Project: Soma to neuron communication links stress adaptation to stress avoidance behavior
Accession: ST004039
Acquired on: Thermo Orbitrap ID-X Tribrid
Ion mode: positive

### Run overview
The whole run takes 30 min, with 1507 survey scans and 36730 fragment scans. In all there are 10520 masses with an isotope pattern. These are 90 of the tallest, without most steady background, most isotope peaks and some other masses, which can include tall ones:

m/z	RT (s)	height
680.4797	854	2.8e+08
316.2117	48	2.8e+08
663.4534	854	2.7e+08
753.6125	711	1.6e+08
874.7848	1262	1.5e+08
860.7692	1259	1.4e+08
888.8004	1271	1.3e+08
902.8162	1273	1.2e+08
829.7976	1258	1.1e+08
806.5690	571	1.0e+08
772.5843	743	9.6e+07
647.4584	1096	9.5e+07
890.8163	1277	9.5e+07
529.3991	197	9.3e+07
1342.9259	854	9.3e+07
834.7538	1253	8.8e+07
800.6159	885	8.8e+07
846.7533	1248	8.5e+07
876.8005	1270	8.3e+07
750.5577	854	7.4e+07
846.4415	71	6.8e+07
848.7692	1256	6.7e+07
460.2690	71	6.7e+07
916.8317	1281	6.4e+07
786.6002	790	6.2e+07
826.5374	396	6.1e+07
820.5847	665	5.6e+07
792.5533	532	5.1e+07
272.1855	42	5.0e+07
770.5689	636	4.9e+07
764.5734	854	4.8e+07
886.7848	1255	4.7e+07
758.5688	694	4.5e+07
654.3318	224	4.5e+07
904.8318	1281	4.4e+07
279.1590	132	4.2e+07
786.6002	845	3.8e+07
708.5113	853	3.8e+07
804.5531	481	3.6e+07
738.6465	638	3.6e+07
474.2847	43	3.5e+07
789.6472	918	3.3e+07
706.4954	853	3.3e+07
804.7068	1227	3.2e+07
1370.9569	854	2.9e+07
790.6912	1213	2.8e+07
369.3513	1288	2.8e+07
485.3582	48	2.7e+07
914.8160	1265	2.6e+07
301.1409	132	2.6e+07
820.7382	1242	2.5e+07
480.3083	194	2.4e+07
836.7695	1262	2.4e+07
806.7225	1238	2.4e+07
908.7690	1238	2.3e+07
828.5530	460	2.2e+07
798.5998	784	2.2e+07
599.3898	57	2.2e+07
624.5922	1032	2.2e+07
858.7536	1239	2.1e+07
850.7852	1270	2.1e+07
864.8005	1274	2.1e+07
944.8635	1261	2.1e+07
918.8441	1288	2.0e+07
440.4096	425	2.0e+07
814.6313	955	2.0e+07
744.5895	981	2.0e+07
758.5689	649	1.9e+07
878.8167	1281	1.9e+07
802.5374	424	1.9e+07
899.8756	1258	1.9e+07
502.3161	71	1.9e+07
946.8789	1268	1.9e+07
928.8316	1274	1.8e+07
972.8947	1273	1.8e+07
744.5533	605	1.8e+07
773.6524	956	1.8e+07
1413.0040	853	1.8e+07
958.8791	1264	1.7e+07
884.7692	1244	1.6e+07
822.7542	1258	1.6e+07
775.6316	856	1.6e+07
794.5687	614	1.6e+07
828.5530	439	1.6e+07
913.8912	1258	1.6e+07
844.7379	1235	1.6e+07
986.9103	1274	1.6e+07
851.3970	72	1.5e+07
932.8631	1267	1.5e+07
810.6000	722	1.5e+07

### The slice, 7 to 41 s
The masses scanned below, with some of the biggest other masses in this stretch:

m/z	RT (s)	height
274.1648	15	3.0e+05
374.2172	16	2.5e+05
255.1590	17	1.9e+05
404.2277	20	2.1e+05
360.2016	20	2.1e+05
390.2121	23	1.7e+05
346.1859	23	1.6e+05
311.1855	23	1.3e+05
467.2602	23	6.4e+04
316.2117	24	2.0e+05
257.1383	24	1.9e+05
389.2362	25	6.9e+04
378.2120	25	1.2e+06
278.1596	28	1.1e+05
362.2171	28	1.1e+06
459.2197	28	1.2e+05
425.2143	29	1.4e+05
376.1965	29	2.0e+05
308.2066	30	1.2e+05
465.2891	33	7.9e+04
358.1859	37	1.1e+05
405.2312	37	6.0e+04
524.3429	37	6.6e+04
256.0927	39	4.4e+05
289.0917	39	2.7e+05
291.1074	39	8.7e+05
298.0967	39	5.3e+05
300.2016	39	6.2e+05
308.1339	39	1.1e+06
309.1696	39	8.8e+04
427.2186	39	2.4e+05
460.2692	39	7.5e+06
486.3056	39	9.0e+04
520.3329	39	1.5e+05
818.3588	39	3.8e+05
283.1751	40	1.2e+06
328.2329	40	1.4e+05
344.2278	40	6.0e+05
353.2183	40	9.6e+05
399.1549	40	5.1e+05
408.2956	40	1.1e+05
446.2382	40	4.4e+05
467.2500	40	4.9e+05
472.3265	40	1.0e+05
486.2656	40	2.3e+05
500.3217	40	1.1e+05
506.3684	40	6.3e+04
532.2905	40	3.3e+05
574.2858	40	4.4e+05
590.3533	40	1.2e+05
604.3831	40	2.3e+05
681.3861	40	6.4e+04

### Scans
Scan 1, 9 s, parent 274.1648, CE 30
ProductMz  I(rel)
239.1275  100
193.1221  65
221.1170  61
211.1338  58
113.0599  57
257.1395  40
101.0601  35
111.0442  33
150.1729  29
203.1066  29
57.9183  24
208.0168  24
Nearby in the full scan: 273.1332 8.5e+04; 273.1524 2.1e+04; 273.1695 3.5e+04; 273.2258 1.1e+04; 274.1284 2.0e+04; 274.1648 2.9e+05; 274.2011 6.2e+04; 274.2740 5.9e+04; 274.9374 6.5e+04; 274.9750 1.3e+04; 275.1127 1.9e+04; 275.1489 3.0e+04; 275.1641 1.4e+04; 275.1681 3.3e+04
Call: Ion C13H24NO5+, likely [M+NH4]+ of C13H20O5; structure open. Confidence 0.94.
Peaks: m/z 239.1275 C13H19O4+ (H2O + NH3 lost); m/z 221.1170 C13H17O3+ (2 H2O + NH3 lost); m/z 203.1066 C13H15O2+; m/z 193.1221 C12H17O2+; m/z 113.0599 C6H9O2+; m/z 111.0442 C6H7O2+; m/z 101.0601 C5H9O2+
Candidates for C13H20O5 [M+NH4]+, with the chance of each: 0.19 CC1CC(C)(C2OC(=O)C(C)C(O)C2C)OC1=O; 0.08 CC(=O)C1(C)CC2(O)CC(C)(C(C)=O)OC2(C)O1; 0.73 none of these

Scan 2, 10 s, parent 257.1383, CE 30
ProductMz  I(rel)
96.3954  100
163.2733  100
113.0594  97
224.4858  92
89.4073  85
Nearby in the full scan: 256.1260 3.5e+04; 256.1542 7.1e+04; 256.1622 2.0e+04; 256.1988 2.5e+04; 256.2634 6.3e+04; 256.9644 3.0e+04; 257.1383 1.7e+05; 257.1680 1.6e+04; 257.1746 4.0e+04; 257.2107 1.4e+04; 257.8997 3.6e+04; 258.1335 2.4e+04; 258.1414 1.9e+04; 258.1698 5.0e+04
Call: Composition C13H21O5+; not identified further. Another ion of the same compound would help confirm this. Some main peaks are unassigned, so the spectrum may be mixed.

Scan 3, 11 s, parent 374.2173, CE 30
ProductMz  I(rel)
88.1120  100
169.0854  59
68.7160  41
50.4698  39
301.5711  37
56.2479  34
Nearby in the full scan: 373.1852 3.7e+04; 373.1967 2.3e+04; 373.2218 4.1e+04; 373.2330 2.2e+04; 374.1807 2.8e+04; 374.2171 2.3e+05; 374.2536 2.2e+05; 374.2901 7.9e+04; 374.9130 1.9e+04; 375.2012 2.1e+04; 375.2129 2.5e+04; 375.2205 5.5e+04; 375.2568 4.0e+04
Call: Ion formula probably C18H32NO7+. A better scan would help confirm this. Confidence 0.73. The spectrum may be mixed.
Peaks: m/z 169.0854 C9H13O3+; m/z 88.1120 C5H14N+

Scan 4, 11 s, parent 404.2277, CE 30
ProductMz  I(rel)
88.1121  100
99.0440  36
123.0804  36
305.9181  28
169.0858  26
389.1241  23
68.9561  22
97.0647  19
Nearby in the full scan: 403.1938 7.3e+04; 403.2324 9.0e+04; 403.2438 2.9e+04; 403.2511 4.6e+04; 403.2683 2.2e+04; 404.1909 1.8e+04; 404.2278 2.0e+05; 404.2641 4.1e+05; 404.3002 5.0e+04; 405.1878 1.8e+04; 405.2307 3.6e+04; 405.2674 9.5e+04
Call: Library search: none. Formula: undetermined. By mass alone: 169.0858 C9H13O3+, 123.0804 C8H11O+, 99.0440 C5H7O2+, 97.0647 C6H9O+, 88.1121 C5H14N+. The spectrum may be mixed.

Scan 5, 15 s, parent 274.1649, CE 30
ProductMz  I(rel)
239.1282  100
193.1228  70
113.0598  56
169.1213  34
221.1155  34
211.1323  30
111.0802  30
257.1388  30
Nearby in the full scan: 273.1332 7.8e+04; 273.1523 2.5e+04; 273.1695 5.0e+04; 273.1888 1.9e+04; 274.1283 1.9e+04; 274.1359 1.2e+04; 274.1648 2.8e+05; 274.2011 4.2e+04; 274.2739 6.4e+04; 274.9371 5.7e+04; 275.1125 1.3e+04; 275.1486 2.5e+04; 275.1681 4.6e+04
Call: Ion C13H24NO5+, likely [M+NH4]+ of C13H20O5; structure open. Confidence 0.95.
Peaks: m/z 257.1388 C13H21O5+ (NH3 lost); m/z 239.1282 C13H19O4+ (H2O + NH3 lost); m/z 211.1323 C12H19O3+ (CH5NO2 lost); m/z 193.1228 C12H17O2+; m/z 169.1213 C10H17O2+; m/z 113.0598 C6H9O2+; m/z 111.0802 C7H11O+
Candidates for C13H20O5 [M+NH4]+, with the chance of each: 0.20 CC1CC(C)(C2OC(=O)C(C)C(O)C2C)OC1=O; 0.08 CC(=O)C1(C)CC2(O)CC(C)(C(C)=O)OC2(C)O1; 0.72 none of these

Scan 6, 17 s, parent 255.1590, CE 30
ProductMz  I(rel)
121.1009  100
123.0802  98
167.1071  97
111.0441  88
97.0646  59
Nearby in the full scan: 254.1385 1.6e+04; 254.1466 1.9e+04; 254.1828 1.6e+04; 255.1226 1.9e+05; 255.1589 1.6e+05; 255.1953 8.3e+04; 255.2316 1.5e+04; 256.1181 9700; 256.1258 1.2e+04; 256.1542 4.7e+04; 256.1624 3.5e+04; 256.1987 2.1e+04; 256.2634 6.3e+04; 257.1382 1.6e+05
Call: Composition C14H23O4+; not identified further. Confidence 0.94.
Peaks: m/z 167.1071 C10H15O2+ (C4H8O2 lost); m/z 123.0802 C8H11O+; m/z 121.1009 C9H13+; m/z 111.0441 C6H7O2+; m/z 97.0646 C6H9O+
Candidates for C14H22O4 [M+H]+, with the chance of each: 0.07 CCOC(=O)C1C(C)=CC(OC(C)=O)CC1(C)C; 0.04 CCOC(=O)CC1(C2CC=C(C)CC2)OCCO1; 0.89 none of these

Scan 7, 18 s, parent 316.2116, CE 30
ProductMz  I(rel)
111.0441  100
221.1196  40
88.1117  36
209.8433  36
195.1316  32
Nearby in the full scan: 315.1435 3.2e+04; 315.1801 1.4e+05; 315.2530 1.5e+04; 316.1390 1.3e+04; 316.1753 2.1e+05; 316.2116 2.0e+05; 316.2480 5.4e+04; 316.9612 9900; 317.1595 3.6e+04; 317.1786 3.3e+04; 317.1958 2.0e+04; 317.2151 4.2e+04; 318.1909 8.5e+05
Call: Composition C16H30NO5+; not identified further. Confidence 0.90.
Peaks: m/z 111.0441 C6H7O2+; m/z 88.1117 C5H14N+

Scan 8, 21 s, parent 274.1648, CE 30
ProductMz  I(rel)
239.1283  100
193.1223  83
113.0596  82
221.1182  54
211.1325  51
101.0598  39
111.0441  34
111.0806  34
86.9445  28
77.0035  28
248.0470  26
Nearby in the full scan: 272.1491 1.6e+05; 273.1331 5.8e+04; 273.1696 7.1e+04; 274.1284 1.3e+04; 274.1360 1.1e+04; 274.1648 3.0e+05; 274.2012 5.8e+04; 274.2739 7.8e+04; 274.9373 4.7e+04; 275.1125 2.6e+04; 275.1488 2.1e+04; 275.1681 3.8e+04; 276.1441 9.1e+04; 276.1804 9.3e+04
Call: Ion C13H24NO5+, likely [M+NH4]+ of C13H20O5; structure open. Confidence 0.94.
Peaks: m/z 239.1283 C13H19O4+ (H2O + NH3 lost); m/z 211.1325 C12H19O3+ (CH5NO2 lost); m/z 193.1223 C12H17O2+; m/z 113.0596 C6H9O2+; m/z 111.0806 C7H11O+; m/z 111.0441 C6H7O2+; m/z 101.0598 C5H9O2+
Candidates for C13H20O5 [M+NH4]+, with the chance of each: 0.19 CC1CC(C)(C2OC(=O)C(C)C(O)C2C)OC1=O; 0.08 CC(=O)C1(C)CC2(O)CC(C)(C(C)=O)OC2(C)O1; 0.73 none of these

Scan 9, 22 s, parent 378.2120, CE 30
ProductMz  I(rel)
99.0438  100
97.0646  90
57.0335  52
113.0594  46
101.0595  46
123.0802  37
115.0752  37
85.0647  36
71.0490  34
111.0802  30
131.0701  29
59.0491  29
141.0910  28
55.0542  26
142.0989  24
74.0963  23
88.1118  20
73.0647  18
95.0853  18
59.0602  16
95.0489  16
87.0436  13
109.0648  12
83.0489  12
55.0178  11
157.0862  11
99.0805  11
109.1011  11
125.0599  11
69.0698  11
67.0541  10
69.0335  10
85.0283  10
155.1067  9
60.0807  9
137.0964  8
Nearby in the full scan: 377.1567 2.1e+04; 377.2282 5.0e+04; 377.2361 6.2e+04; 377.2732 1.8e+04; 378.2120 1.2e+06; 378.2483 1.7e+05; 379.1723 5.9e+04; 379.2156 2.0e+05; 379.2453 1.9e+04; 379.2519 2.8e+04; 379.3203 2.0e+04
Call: Composition C17H32NO8+; not identified further. Confidence 0.91.
Peaks: m/z 157.0862 C8H13O3+; m/z 155.1067 C9H15O2+; m/z 141.0910 C8H13O2+; m/z 137.0964 C9H13O+; m/z 131.0701 C6H11O3+; m/z 125.0599 C7H9O2+; m/z 123.0802 C8H11O+; m/z 115.0752 C6H11O2+; m/z 113.0594 C6H9O2+; m/z 111.0802 C7H11O+; m/z 109.1011 C8H13+; m/z 109.0648 C7H9O+; m/z 101.0595 C5H9O2+; m/z 99.0805 C6H11O+; m/z 99.0438 C5H7O2+; m/z 97.0646 C6H9O+; m/z 95.0853 C7H11+; m/z 95.0489 C6H7O+; m/z 87.0436 C4H7O2+; m/z 85.0647 C5H9O+; m/z 85.0283 C4H5O2+; m/z 83.0489 C5H7O+; m/z 73.0647 C4H9O+; m/z 71.0490 C4H7O+; m/z 69.0698 C5H9+; m/z 69.0335 C4H5O+; m/z 67.0541 C5H7+; m/z 59.0491 C3H7O+; m/z 57.0335 C3H5O+; m/z 55.0542 C4H7+; m/z 55.0178 C3H3O+

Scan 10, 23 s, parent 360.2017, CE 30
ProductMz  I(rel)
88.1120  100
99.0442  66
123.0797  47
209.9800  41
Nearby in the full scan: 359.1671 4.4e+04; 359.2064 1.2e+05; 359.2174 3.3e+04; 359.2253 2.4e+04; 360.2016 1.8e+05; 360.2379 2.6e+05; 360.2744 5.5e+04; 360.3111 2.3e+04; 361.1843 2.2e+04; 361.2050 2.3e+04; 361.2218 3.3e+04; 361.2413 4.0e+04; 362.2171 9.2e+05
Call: Ion formula probably C17H30NO7+. A better scan would help confirm this. Confidence 0.82. The spectrum may be mixed.
Peaks: m/z 123.0797 C8H11O+; m/z 99.0442 C5H7O2+; m/z 88.1120 C5H14N+

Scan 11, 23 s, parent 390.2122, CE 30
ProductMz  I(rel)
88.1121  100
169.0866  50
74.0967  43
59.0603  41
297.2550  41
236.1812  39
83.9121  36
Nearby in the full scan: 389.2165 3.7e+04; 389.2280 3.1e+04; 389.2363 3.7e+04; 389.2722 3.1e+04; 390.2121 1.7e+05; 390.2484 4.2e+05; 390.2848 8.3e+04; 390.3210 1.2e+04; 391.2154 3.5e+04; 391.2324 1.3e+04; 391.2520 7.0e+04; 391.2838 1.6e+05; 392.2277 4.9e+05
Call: Ion formula probably C18H32NO8+. A better scan would help confirm this. The spectrum may be mixed.

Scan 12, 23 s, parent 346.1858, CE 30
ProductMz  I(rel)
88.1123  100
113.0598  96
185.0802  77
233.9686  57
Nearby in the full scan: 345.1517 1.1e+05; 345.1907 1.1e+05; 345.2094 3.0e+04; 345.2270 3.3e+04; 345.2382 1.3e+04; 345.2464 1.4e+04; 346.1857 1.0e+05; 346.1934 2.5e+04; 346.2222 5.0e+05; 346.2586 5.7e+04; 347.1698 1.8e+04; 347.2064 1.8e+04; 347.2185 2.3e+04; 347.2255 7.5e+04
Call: Ion formula probably C16H28NO7+. Confidence 0.72. The spectrum may be mixed.
Peaks: m/z 185.0802 C9H13O4+; m/z 113.0598 C6H9O2+; m/z 88.1123 C5H14N+

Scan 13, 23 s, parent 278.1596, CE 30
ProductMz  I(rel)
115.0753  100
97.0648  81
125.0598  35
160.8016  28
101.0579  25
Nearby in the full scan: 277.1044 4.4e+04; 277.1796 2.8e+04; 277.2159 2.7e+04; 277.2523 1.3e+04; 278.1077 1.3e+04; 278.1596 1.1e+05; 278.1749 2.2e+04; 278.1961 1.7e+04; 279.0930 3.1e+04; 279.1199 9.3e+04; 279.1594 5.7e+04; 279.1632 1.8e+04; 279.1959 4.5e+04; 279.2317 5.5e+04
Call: Ion formula probably C12H24NO6+. Confidence 0.57.
Peaks: m/z 125.0598 C7H9O2+; m/z 115.0753 C6H11O2+; m/z 97.0648 C6H9O+

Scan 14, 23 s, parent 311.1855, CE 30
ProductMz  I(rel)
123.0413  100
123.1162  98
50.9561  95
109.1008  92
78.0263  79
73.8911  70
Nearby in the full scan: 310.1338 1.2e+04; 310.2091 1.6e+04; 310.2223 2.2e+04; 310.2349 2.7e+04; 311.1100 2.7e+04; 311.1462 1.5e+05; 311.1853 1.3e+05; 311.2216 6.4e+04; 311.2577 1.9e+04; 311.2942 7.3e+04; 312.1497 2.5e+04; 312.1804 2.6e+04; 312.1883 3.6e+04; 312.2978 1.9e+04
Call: Ion formula probably C17H27O5+. A better scan would help confirm this. Some main peaks are unassigned, so the spectrum may be mixed. The spectrum may be mixed.

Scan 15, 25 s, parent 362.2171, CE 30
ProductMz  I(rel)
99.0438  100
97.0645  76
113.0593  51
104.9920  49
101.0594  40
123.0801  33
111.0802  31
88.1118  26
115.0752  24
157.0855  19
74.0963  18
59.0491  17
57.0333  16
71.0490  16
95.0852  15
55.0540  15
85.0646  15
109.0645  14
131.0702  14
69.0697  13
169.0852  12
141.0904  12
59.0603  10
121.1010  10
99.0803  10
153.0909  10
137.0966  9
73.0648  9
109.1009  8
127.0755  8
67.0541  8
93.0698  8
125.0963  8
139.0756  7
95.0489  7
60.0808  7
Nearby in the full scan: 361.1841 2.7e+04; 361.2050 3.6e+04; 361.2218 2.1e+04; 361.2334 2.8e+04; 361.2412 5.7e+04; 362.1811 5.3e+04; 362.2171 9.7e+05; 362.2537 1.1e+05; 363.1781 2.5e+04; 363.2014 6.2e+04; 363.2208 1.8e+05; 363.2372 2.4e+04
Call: Ion formula probably C17H32NO7+. Confidence 0.59.
Peaks: m/z 169.0852 C9H13O3+; m/z 157.0855 C8H13O3+; m/z 153.0909 C9H13O2+; m/z 141.0904 C8H13O2+; m/z 139.0756 C8H11O2+; m/z 137.0966 C9H13O+; m/z 131.0702 C6H11O3+; m/z 127.0755 C7H11O2+; m/z 125.0963 C8H13O+; m/z 123.0801 C8H11O+; m/z 121.1010 C9H13+; m/z 115.0752 C6H11O2+; m/z 113.0593 C6H9O2+; m/z 111.0802 C7H11O+; m/z 109.1009 C8H13+; m/z 109.0645 C7H9O+; m/z 101.0594 C5H9O2+; m/z 99.0803 C6H11O+; m/z 99.0438 C5H7O2+; m/z 97.0645 C6H9O+; m/z 95.0852 C7H11+; m/z 95.0489 C6H7O+; m/z 93.0698 C7H9+; m/z 85.0646 C5H9O+; m/z 73.0648 C4H9O+; m/z 71.0490 C4H7O+; m/z 69.0697 C5H9+; m/z 67.0541 C5H7+; m/z 59.0491 C3H7O+; m/z 57.0333 C3H5O+; m/z 55.0540 C4H7+

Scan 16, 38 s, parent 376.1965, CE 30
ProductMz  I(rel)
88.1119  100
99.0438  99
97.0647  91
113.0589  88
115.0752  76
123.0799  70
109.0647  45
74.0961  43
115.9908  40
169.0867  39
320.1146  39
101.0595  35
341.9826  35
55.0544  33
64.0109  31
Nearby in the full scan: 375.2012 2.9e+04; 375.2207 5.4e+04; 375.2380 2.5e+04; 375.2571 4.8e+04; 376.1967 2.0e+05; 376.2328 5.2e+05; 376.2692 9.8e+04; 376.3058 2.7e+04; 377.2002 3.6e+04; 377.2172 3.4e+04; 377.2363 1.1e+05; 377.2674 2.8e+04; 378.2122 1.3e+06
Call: Ion formula probably C17H30NO8+. Confidence 0.85. The spectrum may be mixed.
Peaks: m/z 123.0799 C8H11O+; m/z 115.0752 C6H11O2+; m/z 113.0589 C6H9O2+; m/z 109.0647 C7H9O+; m/z 101.0595 C5H9O2+; m/z 99.0438 C5H7O2+; m/z 97.0647 C6H9O+; m/z 55.0544 C4H7+

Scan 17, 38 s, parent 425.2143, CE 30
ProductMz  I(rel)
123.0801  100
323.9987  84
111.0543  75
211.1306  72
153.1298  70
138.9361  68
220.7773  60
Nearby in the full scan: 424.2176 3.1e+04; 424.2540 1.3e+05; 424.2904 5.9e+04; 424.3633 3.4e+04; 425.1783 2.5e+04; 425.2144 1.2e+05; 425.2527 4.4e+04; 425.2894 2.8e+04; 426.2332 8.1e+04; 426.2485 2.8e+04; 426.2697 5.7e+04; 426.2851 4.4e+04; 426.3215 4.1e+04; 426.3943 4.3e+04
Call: Ion formula probably C20H34NaO8+. Another ion of the same compound would help confirm this. Some main peaks are unassigned, so the spectrum may be mixed.

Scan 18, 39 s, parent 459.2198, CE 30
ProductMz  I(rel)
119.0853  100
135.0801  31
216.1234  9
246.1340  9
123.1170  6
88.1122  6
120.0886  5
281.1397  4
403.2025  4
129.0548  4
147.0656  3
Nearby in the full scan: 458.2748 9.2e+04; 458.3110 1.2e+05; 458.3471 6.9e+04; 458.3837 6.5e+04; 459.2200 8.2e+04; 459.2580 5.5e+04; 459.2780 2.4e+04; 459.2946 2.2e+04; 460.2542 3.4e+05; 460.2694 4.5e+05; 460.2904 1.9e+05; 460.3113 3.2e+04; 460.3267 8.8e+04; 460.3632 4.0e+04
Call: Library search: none. Formula: undetermined. By mass alone: 135.0801 C9H11O+, 123.1170 C9H15+, 119.0853 C9H11+, 88.1122 C5H14N+. The spectrum may be mixed.

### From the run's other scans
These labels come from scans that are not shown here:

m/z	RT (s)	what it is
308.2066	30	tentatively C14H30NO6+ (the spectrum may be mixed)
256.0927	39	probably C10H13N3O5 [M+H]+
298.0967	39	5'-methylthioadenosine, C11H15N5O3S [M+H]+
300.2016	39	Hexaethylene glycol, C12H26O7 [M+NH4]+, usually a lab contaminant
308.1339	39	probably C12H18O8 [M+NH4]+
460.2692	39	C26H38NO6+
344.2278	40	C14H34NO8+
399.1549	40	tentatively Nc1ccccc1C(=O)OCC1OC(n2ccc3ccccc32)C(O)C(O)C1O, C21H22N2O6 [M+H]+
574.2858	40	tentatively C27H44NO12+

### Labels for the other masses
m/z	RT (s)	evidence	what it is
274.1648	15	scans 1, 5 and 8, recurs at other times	probably C13H20O5 [M+NH4]+ (perhaps background, or a peak's tail)
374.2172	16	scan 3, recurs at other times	tentatively C18H32NO7+ (the spectrum may be mixed) (perhaps background, or a peak's tail)
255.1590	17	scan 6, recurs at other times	C14H23O4+ (perhaps background, or a peak's tail)
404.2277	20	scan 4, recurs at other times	unassigned (perhaps background, or a peak's tail)
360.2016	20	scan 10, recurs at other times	tentatively C17H30NO7+ (the spectrum may be mixed) (perhaps background, or a peak's tail)
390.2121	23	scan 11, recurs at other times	tentatively C18H32NO8+ (the spectrum may be mixed) (perhaps background, or a peak's tail)
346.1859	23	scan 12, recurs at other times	tentatively C16H28NO7+ (the spectrum may be mixed) (perhaps background, or a peak's tail)
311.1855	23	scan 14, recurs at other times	tentatively C17H27O5+ (the spectrum may be mixed) (perhaps background, or a peak's tail)
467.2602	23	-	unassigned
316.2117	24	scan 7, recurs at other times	C16H30NO5+ (perhaps background, or a peak's tail)
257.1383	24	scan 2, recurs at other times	probably C13H21O5+ (the spectrum may be mixed) (perhaps background, or a peak's tail)
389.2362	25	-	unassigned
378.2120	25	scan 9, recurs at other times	C17H32NO8+ (perhaps background, or a peak's tail)
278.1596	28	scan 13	tentatively C12H24NO6+
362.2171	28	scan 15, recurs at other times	tentatively C17H32NO7+ (perhaps background, or a peak's tail)
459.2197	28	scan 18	unassigned
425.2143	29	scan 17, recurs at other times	tentatively C20H34NaO8+ (the spectrum may be mixed) (perhaps background, or a peak's tail)
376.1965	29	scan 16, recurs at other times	tentatively C17H30NO8+ (the spectrum may be mixed) (perhaps background, or a peak's tail)
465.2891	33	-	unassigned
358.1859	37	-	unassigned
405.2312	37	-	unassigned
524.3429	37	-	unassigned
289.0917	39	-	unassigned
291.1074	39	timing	probably [M+H]+ of the molecule that gives 308.1339 (C12H18O8)
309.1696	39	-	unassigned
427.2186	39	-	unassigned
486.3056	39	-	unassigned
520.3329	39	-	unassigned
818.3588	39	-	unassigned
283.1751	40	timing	probably [M+H]+ of the molecule that gives 300.2016 (Hexaethylene glycol), usually a lab contaminant
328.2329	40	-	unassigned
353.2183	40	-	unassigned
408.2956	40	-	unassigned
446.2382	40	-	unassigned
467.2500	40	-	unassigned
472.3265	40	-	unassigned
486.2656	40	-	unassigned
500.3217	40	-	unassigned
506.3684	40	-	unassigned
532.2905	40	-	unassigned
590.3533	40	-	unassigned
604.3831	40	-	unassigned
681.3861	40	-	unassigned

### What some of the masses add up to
- At 39 s, 2 masses probably come from one molecule, Hexaethylene glycol (C12H26O7), usually a lab contaminant: 300.2016 [M+NH4]+ and 283.1751 [M+H]+.
- At 39 s, 2 masses probably come from one molecule, C12H18O8: 308.1339 [M+NH4]+ and 291.1074 [M+H]+.